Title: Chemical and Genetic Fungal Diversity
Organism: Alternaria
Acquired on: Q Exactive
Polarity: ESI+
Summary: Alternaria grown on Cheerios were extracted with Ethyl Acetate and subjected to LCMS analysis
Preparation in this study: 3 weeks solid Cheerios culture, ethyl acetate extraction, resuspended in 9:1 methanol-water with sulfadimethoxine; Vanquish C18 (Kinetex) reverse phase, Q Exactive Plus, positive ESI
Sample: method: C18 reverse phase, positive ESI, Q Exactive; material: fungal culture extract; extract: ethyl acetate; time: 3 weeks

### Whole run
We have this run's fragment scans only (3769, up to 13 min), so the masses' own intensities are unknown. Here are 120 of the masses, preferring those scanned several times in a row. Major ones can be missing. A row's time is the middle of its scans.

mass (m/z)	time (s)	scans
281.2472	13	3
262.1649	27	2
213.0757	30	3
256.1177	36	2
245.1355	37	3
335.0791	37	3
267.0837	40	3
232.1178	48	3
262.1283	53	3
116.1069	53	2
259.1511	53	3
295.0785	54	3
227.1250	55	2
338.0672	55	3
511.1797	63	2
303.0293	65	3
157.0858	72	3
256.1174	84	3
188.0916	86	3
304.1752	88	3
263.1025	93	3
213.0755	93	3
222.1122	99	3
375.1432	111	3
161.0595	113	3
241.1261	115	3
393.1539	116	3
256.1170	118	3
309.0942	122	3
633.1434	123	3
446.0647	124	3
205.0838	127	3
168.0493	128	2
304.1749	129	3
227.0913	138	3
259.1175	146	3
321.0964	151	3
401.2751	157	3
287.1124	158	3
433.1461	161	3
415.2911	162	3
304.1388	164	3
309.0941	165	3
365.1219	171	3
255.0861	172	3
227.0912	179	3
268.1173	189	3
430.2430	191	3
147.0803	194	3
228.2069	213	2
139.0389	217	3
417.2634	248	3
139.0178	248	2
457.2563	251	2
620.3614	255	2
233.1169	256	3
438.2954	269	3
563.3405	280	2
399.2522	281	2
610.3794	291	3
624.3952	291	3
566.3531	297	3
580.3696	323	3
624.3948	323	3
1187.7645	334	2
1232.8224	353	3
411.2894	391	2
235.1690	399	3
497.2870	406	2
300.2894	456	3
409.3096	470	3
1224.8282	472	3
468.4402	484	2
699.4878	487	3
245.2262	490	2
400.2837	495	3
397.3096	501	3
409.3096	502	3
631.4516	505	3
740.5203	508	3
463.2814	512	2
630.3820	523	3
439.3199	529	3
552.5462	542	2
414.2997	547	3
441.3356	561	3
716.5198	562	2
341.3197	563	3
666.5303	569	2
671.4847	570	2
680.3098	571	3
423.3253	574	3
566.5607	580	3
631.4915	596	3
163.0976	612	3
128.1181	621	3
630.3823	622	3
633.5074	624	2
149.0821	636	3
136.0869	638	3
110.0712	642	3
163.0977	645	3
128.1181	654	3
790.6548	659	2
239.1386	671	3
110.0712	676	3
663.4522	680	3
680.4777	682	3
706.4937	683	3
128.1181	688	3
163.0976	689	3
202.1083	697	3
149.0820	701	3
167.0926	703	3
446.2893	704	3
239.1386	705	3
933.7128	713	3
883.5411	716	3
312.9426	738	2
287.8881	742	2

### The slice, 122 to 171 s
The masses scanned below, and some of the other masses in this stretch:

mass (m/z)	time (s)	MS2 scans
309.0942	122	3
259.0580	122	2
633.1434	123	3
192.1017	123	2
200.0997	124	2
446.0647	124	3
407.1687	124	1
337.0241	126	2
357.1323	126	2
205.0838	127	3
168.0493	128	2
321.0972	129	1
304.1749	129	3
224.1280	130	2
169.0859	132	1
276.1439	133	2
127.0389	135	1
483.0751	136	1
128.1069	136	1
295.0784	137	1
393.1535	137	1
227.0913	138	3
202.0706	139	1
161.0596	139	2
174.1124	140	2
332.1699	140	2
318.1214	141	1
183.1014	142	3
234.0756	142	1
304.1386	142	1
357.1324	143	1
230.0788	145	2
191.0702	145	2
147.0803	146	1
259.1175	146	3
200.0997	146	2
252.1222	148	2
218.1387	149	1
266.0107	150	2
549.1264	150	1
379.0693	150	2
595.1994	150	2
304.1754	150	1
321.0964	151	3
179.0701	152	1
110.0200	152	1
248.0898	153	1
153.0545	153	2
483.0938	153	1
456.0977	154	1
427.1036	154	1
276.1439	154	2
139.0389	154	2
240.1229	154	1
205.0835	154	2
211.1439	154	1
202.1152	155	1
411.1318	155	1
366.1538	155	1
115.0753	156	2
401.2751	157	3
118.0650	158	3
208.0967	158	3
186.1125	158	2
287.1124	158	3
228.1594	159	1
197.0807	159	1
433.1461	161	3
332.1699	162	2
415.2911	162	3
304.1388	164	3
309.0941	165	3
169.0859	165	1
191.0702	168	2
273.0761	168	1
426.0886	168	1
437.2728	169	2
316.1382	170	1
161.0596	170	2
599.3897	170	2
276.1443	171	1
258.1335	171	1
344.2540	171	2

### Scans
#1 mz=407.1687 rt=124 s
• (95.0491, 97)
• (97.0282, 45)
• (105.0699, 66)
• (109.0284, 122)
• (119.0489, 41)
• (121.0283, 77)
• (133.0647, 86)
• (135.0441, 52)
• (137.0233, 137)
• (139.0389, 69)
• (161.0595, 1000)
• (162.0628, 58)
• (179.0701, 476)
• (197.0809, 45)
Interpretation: Tentative formulas, best first: C21H27O8+ 0.54. If right, neutral C21H26O8, [M+H]+. Under C21H27O8+: assigned ions: 197.0809 C10H13O4+, 179.0701 C10H11O3+, 161.0595 C10H9O2+, 139.0389 C7H7O3+, 137.0233 C7H5O3+, 135.0441 C8H7O2+, 133.0647 C9H9O+, 121.0283 C7H5O2+, 119.0489 C8H7O+, 109.0284 C6H5O2+, 105.0699 C8H9+, 97.0282 C5H5O2+, 95.0491 C6H7O+. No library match.

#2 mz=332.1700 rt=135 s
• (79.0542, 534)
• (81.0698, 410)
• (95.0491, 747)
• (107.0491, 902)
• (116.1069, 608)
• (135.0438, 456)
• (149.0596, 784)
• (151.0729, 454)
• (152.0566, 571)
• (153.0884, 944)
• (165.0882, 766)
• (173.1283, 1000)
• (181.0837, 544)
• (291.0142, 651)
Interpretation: Ion formula probably C15H26NO7+. This scan alone may not settle the call. (p = 0.72).
Assigned peaks:
- 149.0596 = C9H9O2+
- 135.0438 = C8H7O2+
- 116.1069 = C6H14NO+
- 107.0491 = C7H7O+
- 95.0491 = C6H7O+
- 81.0698 = C6H9+
- 79.0542 = C6H7+

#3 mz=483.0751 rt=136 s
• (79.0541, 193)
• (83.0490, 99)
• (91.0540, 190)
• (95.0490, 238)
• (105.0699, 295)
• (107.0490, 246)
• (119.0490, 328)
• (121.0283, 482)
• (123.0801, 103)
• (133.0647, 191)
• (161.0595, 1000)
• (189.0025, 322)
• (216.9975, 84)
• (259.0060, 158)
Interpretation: Tentative formulas, best first: C14H20N4O13P+ 0.59. If right, neutral C14H19N4O13P, [M+H]+. Under C14H20N4O13P+: fragments: 189.0025 C6H5O7+, 133.0647 C9H9O+, 121.0283 C7H5O2+, 119.0490 C8H7O+, 105.0699 C8H9+, 91.0540 C7H7+, 83.0490 C5H7O+, 79.0541 C6H7+. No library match.

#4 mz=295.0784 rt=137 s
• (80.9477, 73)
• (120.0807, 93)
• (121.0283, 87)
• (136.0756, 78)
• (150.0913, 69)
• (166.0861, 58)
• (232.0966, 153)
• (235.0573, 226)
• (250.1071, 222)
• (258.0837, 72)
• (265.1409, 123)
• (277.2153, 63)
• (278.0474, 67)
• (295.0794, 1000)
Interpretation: Mass differences fit C2H4O2 to 235.0573. Low-mass fragments fit 136.0756 C8H10NO+, 120.0807 C8H10N+. Commonly read as 136.0756 (tyrosine immonium), 120.0807 (phenylalanine immonium), though other structures fit. No confident formula. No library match.

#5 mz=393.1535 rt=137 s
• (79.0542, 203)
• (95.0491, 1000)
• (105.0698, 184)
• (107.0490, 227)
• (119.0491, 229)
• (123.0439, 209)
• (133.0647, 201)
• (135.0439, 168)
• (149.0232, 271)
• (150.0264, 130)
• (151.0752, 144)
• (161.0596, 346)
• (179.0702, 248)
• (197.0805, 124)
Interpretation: Ion formula probably C20H25O8+. (p = 0.81).
Assigned peaks:
- 197.0805 = C10H13O4+
- 179.0702 = C10H11O3+
- 161.0596 = C10H9O2+
- 151.0752 = C9H11O2+
- 149.0232 = C8H5O3+
- 135.0439 = C8H7O2+
- 133.0647 = C9H9O+
- 123.0439 = C7H7O2+
- 119.0491 = C8H7O+
- 107.0490 = C7H7O+
- 105.0698 = C8H9+
- 95.0491 = C6H7O+
- 79.0542 = C6H7+
Ranked candidates:
- Vermiculine, CC(=O)CC1CCC(=O)C=CC(=O)OC(CC(C)=O)CCC(=O)C=CC(=O)O1 as [M+H]+: 19%
- Diplopyrone, CC(O)C1C=CC2OC(=O)C=CC2O1 as [2M+H]+: 10%
- Diplobifuranylone D, CC(O)C1C=CC(C2C=CC(=O)O2)O1 as [2M+H]+: 3%
- other: 68%

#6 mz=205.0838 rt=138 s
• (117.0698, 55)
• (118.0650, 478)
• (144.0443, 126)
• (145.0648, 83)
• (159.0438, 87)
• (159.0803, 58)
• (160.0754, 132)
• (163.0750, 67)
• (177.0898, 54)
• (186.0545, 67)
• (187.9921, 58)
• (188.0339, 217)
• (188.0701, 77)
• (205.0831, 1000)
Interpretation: Ion formula probably C10H14NaO3+. This scan alone may not settle the call.

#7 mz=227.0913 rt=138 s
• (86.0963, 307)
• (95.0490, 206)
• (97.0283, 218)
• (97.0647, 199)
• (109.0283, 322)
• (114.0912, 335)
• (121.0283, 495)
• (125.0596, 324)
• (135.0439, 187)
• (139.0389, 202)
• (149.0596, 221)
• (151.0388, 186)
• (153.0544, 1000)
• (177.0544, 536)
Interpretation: Mass differences fit C5H8O4 to 95.0490. Low-mass fragments fit 153.0544 C8H9O3+, 139.0389 C7H7O3+, 125.0596 C7H9O2+, 109.0283 C6H5O2+, 97.0647 C6H9O+, 97.0283 C5H5O2+, 95.0490 C6H7O+. No confident formula. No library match.

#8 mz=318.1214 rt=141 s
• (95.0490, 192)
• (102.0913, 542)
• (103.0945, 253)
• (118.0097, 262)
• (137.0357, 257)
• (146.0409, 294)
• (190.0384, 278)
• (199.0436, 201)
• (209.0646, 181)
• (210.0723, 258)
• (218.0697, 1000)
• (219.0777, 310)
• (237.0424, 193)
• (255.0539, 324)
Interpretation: Low-mass fragments fit 102.0913 C5H12NO+, 95.0490 C6H7O+. No confident formula. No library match.

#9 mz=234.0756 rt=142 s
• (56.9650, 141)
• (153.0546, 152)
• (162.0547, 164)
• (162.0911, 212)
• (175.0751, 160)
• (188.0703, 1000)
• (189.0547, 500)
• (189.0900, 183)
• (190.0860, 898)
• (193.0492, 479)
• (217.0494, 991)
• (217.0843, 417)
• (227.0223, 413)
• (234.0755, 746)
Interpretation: The ion is C12H12NO4+. This scan alone may not settle the call. (p = 0.95).
Assigned peaks:
- 234.0755 = C12H12NO4+ (precursor)
- 217.0494 = C12H9O4+ loss of NH3
- 193.0492 = C10H9O4+ loss of C2H3N
- 190.0860 = C11H12NO2+ loss of CO2
- 189.0547 = C11H9O3+ loss of CH3NO
- 188.0703 = C11H10NO2+ loss of CH2O2
- 175.0751 = C11H11O2+ loss of CHNO2
- 162.0911 = C10H12NO+ loss of C2O3
- 162.0547 = C9H8NO2+ loss of C3H4O2
- 153.0546 = C8H9O3+ loss of C4H3NO

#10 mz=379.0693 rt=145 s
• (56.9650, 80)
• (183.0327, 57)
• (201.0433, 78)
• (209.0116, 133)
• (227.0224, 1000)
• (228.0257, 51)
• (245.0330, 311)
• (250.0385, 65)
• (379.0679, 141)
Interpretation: Reads as metal adduct ion. (p = 0.76)

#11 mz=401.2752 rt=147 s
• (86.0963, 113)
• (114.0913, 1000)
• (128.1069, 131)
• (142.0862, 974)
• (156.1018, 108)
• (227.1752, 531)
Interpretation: Likely formula C19H36N4O5 ([M+H]+, ion C19H37N4O5+). This ion alone may not settle the call. (p = 0.72).
Assigned peaks:
- 227.1752 = C12H23N2O2+
- 156.1018 = C8H14NO2+
- 142.0862 = C7H12NO2+
- 128.1069 = C7H14NO+
- 114.0913 = C6H12NO+
- 86.0963 = C5H12N+

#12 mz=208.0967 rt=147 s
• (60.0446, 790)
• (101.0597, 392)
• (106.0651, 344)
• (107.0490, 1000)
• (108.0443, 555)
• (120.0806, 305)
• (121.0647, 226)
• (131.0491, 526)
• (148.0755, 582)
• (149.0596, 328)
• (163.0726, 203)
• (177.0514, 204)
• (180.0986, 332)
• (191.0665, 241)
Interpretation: Tentatively 3-acetamido-3-phenylpropanoic acid, CC(=O)NC(CC(=O)O)c1ccccc1 (C11H13NO3, [M+H]+). This scan alone may not settle the call. (p = 0.65).
Assigned peaks:
- 149.0596 = C9H9O2+ loss of C2H5NO
- 148.0755 = C9H10NO+ loss of C2H4O2
- 131.0491 = C9H7O+ loss of C2H7NO2
- 121.0647 = C8H9O+ loss of C3H5NO2
- 120.0806 = C8H10N+ loss of C3H4O3
- 108.0443 = C6H6NO+
- 107.0490 = C7H7O+
- 106.0651 = C7H8N+
- 101.0597 = C5H9O2+
- 60.0446 = C2H6NO+
Ranked candidates for C11H13NO3 [M+H]+:
- 3-acetamido-3-phenylpropanoic acid, CC(=O)NC(CC(=O)O)c1ccccc1: 65%
- other: 35%

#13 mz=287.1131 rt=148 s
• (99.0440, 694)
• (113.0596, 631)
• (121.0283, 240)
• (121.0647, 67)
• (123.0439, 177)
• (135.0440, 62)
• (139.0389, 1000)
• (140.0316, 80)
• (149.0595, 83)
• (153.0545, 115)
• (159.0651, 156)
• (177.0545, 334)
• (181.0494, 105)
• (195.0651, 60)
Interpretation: Likely formula C13H18O7 ([M+H]+, ion C13H19O7+). (p = 0.89).
Assigned peaks:
- 195.0651 = C10H11O4+ loss of C3H8O3
- 181.0494 = C9H9O4+
- 177.0545 = C10H9O3+
- 159.0651 = C7H11O4+
- 153.0545 = C8H9O3+
- 149.0595 = C9H9O2+
- 139.0389 = C7H7O3+
- 135.0440 = C8H7O2+
- 123.0439 = C7H7O2+
- 121.0647 = C8H9O+
- 121.0283 = C7H5O2+
- 113.0596 = C6H9O2+
- 99.0440 = C5H7O2+

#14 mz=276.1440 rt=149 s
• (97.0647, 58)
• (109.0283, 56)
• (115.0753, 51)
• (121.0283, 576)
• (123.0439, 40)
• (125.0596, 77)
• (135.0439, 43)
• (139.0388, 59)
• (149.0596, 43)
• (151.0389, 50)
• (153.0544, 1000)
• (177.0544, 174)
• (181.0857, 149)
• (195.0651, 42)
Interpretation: Likely calcium adduct ion: CaC7H25N4O3Na+. (p = 0.50)

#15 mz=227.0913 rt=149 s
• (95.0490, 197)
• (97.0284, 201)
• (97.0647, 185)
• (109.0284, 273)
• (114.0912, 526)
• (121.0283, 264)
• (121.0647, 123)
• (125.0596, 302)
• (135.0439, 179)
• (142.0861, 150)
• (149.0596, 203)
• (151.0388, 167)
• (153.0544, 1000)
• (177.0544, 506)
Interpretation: Mass differences fit C5H8O4 to 95.0490. Low-mass fragments fit 153.0544 C8H9O3+, 125.0596 C7H9O2+, 121.0647 C8H9O+, 109.0284 C6H5O2+, 97.0647 C6H9O+, 97.0284 C5H5O2+, 95.0490 C6H7O+. No confident formula. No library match.

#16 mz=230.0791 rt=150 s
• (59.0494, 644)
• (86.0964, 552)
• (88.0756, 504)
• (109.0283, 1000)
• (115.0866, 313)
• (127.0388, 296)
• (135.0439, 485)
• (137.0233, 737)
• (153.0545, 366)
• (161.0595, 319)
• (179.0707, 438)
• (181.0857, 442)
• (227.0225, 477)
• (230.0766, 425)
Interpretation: Likely formula C11H13NO3 ([M+Na]+, ion C11H13NNaO3+). (p = 0.77).
Assigned peaks:
- 230.0766 = C11H13NNaO3+ (precursor)
- 181.0857 = C10H13O3+ loss of CNNa
- 179.0707 = C10H11O3+ loss of CH2NNa
- 161.0595 = C10H9O2+ loss of CH4NNaO
- 153.0545 = C8H9O3+ loss of C3H4NNa
- 137.0233 = C7H5O3+ loss of C4H8NNa
- 135.0439 = C8H7O2+ loss of C3H6NNaO
- 127.0388 = C6H7O3+
- 109.0283 = C6H5O2+
- 88.0756 = C4H10NO+
- 59.0494 = C3H7O+

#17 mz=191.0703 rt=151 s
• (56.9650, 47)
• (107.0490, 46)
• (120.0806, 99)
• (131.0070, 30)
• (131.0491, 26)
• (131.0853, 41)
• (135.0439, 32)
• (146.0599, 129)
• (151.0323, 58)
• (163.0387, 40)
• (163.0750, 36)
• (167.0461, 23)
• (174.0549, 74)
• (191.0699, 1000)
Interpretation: Mass differences fit CO to 163.0750, C2H4 to 163.0387, C2H4O2 to 131.0491. Low-mass fragments fit 131.0853 C10H11+, 107.0490 C7H7O+. No confident formula. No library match.

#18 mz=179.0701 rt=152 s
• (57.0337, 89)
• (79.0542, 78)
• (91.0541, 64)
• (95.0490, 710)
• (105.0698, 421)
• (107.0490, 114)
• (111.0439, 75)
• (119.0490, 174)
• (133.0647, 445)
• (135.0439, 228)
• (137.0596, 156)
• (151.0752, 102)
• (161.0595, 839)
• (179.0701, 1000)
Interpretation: The ion is C10H11O3+. (p = 1.00).
Assigned peaks:
- 179.0701 = C10H11O3+ (precursor)
- 161.0595 = C10H9O2+ loss of H2O
- 151.0752 = C9H11O2+ loss of CO
- 137.0596 = C8H9O2+ loss of C2H2O
- 135.0439 = C8H7O2+ loss of C2H4O
- 133.0647 = C9H9O+ loss of CH2O2
- 119.0490 = C8H7O+ loss of C2H4O2
- 111.0439 = C6H7O2+ loss of C4H4O
- 107.0490 = C7H7O+ loss of C3H4O2
- 105.0698 = C8H9+ loss of C2H2O3
- 95.0490 = C6H7O+ loss of C4H4O2
- 91.0541 = C7H7+ loss of C3H4O3
- 79.0542 = C6H7+
- 57.0337 = C3H5O+

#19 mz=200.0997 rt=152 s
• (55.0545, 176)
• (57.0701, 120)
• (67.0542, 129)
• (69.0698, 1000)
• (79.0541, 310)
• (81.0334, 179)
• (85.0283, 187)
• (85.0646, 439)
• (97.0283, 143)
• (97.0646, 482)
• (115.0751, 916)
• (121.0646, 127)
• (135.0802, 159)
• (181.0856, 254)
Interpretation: Likely formula C10H14O4 ([M+H]+, ion C10H15O4+). The selected precursor is its M+1 isotope peak. (p = 0.89)

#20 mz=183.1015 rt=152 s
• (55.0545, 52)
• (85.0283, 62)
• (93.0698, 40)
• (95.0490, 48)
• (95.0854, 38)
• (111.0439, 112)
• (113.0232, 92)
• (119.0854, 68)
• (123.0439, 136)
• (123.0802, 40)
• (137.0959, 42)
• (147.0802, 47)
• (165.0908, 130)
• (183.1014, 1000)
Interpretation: The ion is C10H15O3+. (p = 1.00).
Assigned peaks:
- 183.1014 = C10H15O3+ (precursor)
- 165.0908 = C10H13O2+ loss of H2O
- 147.0802 = C10H11O+ loss of 2 H2O
- 137.0959 = C9H13O+ loss of CH2O2
- 123.0802 = C8H11O+ loss of C2H4O2
- 123.0439 = C7H7O2+ loss of C3H8O
- 119.0854 = C9H11+ loss of CH2O2 + H2O
- 113.0232 = C5H5O3+ loss of C5H10
- 111.0439 = C6H7O2+ loss of C4H8O
- 95.0854 = C7H11+ loss of C3H4O3
- 95.0490 = C6H7O+ loss of C4H8O2
- 93.0698 = C7H9+ loss of C3H6O3
- 85.0283 = C4H5O2+ loss of C6H10O
- 55.0545 = C4H7+

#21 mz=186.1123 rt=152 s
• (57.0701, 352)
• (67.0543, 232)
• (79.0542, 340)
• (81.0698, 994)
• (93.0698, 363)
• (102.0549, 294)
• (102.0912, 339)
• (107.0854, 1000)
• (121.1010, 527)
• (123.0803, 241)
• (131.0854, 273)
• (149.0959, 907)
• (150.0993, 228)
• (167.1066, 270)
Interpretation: Likely formula C9H15NO3 ([M+H]+, ion C9H16NO3+). This scan alone may not settle the call. (p = 0.77).
Assigned peaks:
- 123.0803 = C8H11O+ loss of CH5NO2
- 107.0854 = C8H11+ loss of CH5NO3
- 102.0912 = C5H12NO+ loss of C4H4O2
- 102.0549 = C4H8NO2+ loss of C5H8O
- 93.0698 = C7H9+ loss of C2H7NO3
- 81.0698 = C6H9+
- 79.0542 = C6H7+
- 67.0543 = C5H7+
- 57.0701 = C4H9+
Ranked candidates for C9H15NO3 [M+H]+:
- CC(=O)CC(=O)NC(=O)CC(C)C (in silico): 6%
- 2-methyl-N-(3-oxobutanoyl)butanamide, CCC(C)C(=O)NC(=O)CC(C)=O: 5%
- N-(3-oxobutanoyl)pentanamide, CCCCC(=O)NC(=O)CC(C)=O: 4%
- other: 85%

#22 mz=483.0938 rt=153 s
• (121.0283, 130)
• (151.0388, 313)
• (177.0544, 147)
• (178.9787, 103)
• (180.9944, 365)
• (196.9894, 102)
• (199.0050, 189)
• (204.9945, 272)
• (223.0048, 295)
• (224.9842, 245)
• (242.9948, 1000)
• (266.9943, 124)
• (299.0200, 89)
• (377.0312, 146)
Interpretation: No confident formula. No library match.

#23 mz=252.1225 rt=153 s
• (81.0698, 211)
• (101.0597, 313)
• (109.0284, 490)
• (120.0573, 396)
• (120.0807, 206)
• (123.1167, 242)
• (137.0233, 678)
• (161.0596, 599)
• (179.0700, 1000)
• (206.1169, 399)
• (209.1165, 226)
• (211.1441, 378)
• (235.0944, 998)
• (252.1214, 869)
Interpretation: The ion is C13H18NO4+. (p = 0.99).
Assigned peaks:
- 252.1214 = C13H18NO4+ (precursor)
- 209.1165 = C12H17O3+ loss of HNCO
- 206.1169 = C12H16NO2+ loss of CH2O2
- 179.0700 = C10H11O3+ loss of C3H7NO
- 161.0596 = C10H9O2+ loss of C3H9NO2
- 137.0233 = C7H5O3+
- 123.1167 = C9H15+
- 120.0573 = C8H8O+•
- 109.0284 = C6H5O2+
- 101.0597 = C5H9O2+
- 81.0698 = C6H9+

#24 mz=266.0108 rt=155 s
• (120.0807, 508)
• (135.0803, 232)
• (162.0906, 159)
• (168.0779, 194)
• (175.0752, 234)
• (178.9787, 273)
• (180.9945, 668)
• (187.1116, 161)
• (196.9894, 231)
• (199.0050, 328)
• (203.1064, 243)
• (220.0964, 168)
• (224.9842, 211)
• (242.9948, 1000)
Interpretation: Likely iron adduct ion: FeC10H12NO4+. (p = 0.75)

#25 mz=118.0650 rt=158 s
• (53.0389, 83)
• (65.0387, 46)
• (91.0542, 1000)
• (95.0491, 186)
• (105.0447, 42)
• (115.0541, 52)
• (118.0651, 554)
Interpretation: The ion is C8H8N+. (p = 1.00).
Assigned peaks:
- 118.0651 = C8H8N+ (precursor)
- 91.0542 = C7H7+ loss of HCN
- 65.0387 = C5H5+ loss of C3H3N
- 53.0389 = C4H5+ loss of C4H3N

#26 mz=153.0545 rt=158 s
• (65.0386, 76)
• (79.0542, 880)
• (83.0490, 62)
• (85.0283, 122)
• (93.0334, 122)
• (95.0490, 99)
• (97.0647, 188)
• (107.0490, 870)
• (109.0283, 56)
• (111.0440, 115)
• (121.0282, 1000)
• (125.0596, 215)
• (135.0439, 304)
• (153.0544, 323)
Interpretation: The ion is C8H9O3+. (p = 1.00).
Assigned peaks:
- 153.0544 = C8H9O3+ (precursor)
- 135.0439 = C8H7O2+ loss of H2O
- 125.0596 = C7H9O2+ loss of CO
- 121.0282 = C7H5O2+ loss of CH4O
- 111.0440 = C6H7O2+ loss of C2H2O
- 109.0283 = C6H5O2+ loss of C2H4O
- 107.0490 = C7H7O+ loss of CH2O2
- 97.0647 = C6H9O+ loss of C2O2
- 95.0490 = C6H7O+ loss of C2H2O2
- 93.0334 = C6H5O+ loss of C2H4O2
- 85.0283 = C4H5O2+ loss of C4H4O
- 83.0490 = C5H7O+ loss of C3H2O2
- 79.0542 = C6H7+ loss of C2H2O3
- 65.0386 = C5H5+ loss of C3H4O3

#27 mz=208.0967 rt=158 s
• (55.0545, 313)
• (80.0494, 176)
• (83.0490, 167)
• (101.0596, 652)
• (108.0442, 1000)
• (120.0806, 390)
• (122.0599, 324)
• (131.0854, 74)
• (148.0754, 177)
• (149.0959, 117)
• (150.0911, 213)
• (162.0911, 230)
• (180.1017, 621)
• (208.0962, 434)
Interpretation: The ion is C11H14NO3+. (p = 0.99).
Assigned peaks:
- 208.0962 = C11H14NO3+ (precursor)
- 180.1017 = C10H14NO2+ loss of CO
- 162.0911 = C10H12NO+ loss of CH2O2
- 150.0911 = C9H12NO+ loss of C2H2O2
- 149.0959 = C10H13O+ loss of CHNO2
- 148.0754 = C9H10NO+ loss of C2H4O2
- 131.0854 = C10H11+ loss of CH3NO3
- 122.0599 = C7H8NO+ loss of C4H6O2
- 120.0806 = C8H10N+ loss of C3H4O3
- 108.0442 = C6H6NO+
- 101.0596 = C5H9O2+
- 83.0490 = C5H7O+
- 80.0494 = C5H6N+
- 55.0545 = C4H7+

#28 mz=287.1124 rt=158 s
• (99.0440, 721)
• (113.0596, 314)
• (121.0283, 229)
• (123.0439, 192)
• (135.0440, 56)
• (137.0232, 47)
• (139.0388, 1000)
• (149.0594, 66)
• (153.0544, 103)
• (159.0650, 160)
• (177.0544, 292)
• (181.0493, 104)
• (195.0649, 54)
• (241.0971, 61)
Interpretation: Likely formula C13H18O7 ([M+H]+, ion C13H19O7+). (p = 0.90).
Assigned peaks:
- 195.0649 = C10H11O4+ loss of C3H8O3
- 181.0493 = C9H9O4+
- 177.0544 = C10H9O3+
- 159.0650 = C7H11O4+
- 153.0544 = C8H9O3+
- 149.0594 = C9H9O2+
- 139.0388 = C7H7O3+
- 137.0232 = C7H5O3+
- 135.0440 = C8H7O2+
- 123.0439 = C7H7O2+
- 121.0283 = C7H5O2+
- 113.0596 = C6H9O2+
- 99.0440 = C5H7O2+

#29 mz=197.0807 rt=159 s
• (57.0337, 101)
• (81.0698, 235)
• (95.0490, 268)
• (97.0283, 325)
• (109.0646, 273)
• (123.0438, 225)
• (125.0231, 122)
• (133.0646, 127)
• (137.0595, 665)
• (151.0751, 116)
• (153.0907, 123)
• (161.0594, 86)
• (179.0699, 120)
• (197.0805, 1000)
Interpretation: Likely formula C10H12O4 ([M+H]+, ion C10H13O4+). (p = 0.90).
Assigned peaks:
- 197.0805 = C10H13O4+ (precursor)
- 179.0699 = C10H11O3+ loss of H2O
- 161.0594 = C10H9O2+ loss of 2 H2O
- 153.0907 = C9H13O2+ loss of CO2
- 151.0751 = C9H11O2+ loss of CH2O2
- 137.0595 = C8H9O2+ loss of C2H4O2
- 133.0646 = C9H9O+ loss of CH2O2 + H2O
- 125.0231 = C6H5O3+ loss of C4H8O
- 123.0438 = C7H7O2+ loss of C3H6O2
- 109.0646 = C7H9O+ loss of C3H4O3
- 97.0283 = C5H5O2+
- 95.0490 = C6H7O+
- 81.0698 = C6H9+
- 57.0337 = C3H5O+

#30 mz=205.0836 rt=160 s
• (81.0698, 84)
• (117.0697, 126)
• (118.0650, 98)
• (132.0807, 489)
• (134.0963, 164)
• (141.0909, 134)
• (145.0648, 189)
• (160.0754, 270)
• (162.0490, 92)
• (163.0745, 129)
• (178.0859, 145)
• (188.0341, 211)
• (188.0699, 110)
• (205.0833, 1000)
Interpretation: Ion formula probably C10H14NaO3+. This scan alone may not settle the call.

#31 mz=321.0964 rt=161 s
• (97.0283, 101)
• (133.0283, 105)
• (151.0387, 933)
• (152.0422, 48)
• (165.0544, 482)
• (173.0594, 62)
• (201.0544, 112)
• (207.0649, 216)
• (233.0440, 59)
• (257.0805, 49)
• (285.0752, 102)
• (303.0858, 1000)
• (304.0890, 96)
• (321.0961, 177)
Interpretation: The ion is C16H17O7+. (p = 1.00).
Assigned peaks:
- 321.0961 = C16H17O7+ (precursor)
- 303.0858 = C16H15O6+ loss of H2O
- 285.0752 = C16H13O5+ loss of 2 H2O
- 257.0805 = C15H13O4+ loss of CH2O2 + H2O
- 233.0440 = C12H9O5+ loss of C4H8O2
- 207.0649 = C11H11O4+
- 201.0544 = C12H9O3+
- 173.0594 = C11H9O2+
- 165.0544 = C9H9O3+
- 151.0387 = C8H7O3+
- 133.0283 = C8H5O2+
- 97.0283 = C5H5O2+

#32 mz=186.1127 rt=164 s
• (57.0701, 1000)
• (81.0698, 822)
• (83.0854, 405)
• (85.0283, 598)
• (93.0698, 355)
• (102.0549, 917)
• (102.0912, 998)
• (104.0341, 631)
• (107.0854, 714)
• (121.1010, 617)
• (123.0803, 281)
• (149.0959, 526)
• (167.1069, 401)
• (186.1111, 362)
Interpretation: The ion is C9H16NO3+. (p = 0.93).
Assigned peaks:
- 186.1111 = C9H16NO3+ (precursor)
- 123.0803 = C8H11O+ loss of CH5NO2
- 107.0854 = C8H11+ loss of CH5NO3
- 104.0341 = C3H6NO3+ loss of C6H10
- 102.0912 = C5H12NO+ loss of C4H4O2
- 102.0549 = C4H8NO2+ loss of C5H8O
- 93.0698 = C7H9+ loss of C2H7NO3
- 85.0283 = C4H5O2+
- 83.0854 = C6H11+
- 81.0698 = C6H9+
- 57.0701 = C4H9+

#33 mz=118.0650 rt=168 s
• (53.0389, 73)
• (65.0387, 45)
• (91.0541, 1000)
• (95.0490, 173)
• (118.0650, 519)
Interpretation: The ion is C8H8N+. (p = 1.00).
Assigned peaks:
- 118.0650 = C8H8N+ (precursor)
- 91.0541 = C7H7+ loss of HCN
- 65.0387 = C5H5+ loss of C3H3N
- 53.0389 = C4H5+ loss of C4H3N

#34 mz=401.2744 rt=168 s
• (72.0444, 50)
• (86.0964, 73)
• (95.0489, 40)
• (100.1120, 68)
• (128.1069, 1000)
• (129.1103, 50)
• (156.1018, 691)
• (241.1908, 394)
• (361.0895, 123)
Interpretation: Low-mass fragments fit 156.1018 C8H14NO2+, 128.1069 C7H14NO+, 100.1120 C6H14N+, 86.0964 C5H12N+. No confident formula. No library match.

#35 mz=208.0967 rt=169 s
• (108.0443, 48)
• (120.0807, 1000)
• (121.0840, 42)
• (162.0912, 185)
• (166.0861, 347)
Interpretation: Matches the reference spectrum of N-acetylphenylalanine. Formula C11H13NO3, ion [M+H]+, structure CC(=O)NC(Cc1ccccc1)C(=O)O. (Organic acids and derivatives / Carboxylic acids and derivatives).
Assigned peaks:
- 166.0861 = C9H12NO2+ loss of C2H2O
- 162.0912 = C10H12NO+ loss of CH2O2
- 120.0807 = C8H10N+ phenylalanine immonium

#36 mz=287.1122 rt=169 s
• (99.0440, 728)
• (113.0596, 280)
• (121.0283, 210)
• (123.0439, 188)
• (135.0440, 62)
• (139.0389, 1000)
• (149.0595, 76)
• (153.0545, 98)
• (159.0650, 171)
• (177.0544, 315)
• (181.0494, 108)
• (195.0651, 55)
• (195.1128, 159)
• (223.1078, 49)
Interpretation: Likely formula C13H18O7 ([M+H]+, ion C13H19O7+). (p = 0.90).
Assigned peaks:
- 195.0651 = C10H11O4+ loss of C3H8O3
- 181.0494 = C9H9O4+
- 177.0544 = C10H9O3+
- 159.0650 = C7H11O4+
- 153.0545 = C8H9O3+
- 149.0595 = C9H9O2+
- 139.0389 = C7H7O3+
- 135.0440 = C8H7O2+
- 123.0439 = C7H7O2+
- 121.0283 = C7H5O2+
- 113.0596 = C6H9O2+
- 99.0440 = C5H7O2+

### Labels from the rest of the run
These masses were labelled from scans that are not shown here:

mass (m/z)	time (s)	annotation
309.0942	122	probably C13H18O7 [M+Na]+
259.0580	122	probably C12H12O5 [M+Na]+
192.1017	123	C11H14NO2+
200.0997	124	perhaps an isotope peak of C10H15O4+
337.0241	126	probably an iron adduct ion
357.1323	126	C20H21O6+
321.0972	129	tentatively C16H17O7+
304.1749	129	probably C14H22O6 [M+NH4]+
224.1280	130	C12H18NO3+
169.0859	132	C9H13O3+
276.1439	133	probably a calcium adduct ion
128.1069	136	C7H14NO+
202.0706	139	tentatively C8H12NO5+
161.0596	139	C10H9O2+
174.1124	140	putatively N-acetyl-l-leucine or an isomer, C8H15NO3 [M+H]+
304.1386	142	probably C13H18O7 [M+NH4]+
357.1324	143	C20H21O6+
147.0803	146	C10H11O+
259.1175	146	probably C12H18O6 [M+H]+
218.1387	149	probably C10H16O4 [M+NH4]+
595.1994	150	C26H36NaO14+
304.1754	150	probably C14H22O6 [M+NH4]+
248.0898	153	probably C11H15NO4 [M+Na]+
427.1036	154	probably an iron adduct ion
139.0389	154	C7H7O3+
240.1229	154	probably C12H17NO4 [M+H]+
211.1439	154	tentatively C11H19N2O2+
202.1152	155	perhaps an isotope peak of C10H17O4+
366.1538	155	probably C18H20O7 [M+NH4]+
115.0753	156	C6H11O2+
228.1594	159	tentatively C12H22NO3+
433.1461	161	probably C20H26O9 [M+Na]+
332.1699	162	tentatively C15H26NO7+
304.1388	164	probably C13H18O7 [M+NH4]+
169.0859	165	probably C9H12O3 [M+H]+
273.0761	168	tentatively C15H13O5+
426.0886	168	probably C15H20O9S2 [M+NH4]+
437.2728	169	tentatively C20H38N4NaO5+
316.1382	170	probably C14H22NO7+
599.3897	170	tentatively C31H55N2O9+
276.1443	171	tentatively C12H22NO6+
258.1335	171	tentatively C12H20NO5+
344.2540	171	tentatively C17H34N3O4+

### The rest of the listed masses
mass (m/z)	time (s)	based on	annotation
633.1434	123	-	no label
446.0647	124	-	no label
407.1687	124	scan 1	no label
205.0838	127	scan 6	tentatively C10H14NaO3+
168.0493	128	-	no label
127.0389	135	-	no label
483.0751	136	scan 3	no label
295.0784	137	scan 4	no label
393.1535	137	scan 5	tentatively C20H25O8+
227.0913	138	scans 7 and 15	no label
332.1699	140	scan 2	tentatively C15H26NO7+
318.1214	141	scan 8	no label
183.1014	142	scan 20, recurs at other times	C10H15O3+ (perhaps background, or a peak's tail)
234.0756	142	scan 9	probably C12H12NO4+
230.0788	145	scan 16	probably C11H13NO3 [M+Na]+
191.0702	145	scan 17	no label
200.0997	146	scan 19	perhaps an isotope peak of C10H15O4+
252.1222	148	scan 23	C13H18NO4+
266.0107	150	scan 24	probably an iron adduct ion
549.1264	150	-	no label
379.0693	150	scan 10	probably a metal adduct ion
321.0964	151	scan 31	C16H17O7+
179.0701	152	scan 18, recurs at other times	C10H11O3+ (perhaps background, or a peak's tail)
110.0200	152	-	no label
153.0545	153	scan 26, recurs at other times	C8H9O3+ (perhaps background, or a peak's tail)
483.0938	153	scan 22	no label
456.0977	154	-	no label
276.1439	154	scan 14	probably a calcium adduct ion
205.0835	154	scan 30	tentatively C10H14NaO3+
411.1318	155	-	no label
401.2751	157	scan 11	probably C19H36N4O5 [M+H]+
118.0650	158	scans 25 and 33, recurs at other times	C8H8N+ (perhaps background, or a peak's tail)
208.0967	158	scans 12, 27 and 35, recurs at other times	putatively N-acetylphenylalanine, C11H13NO3 [M+H]+ (perhaps background, or a peak's tail)
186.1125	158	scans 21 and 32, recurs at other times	probably C9H15NO3 [M+H]+ (perhaps background, or a peak's tail)
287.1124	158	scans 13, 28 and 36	probably C13H18O7 [M+H]+
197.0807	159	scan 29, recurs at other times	probably C10H12O4 [M+H]+ (perhaps background, or a peak's tail)
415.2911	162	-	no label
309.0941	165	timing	probably [M+Na]+ of the molecule that gives 304.1388 (C13H18O7)
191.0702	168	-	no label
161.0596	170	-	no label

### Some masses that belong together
- At 164 s, 2 masses probably come from one molecule, C13H18O7: 304.1388 [M+NH4]+ and 309.0941 [M+Na]+.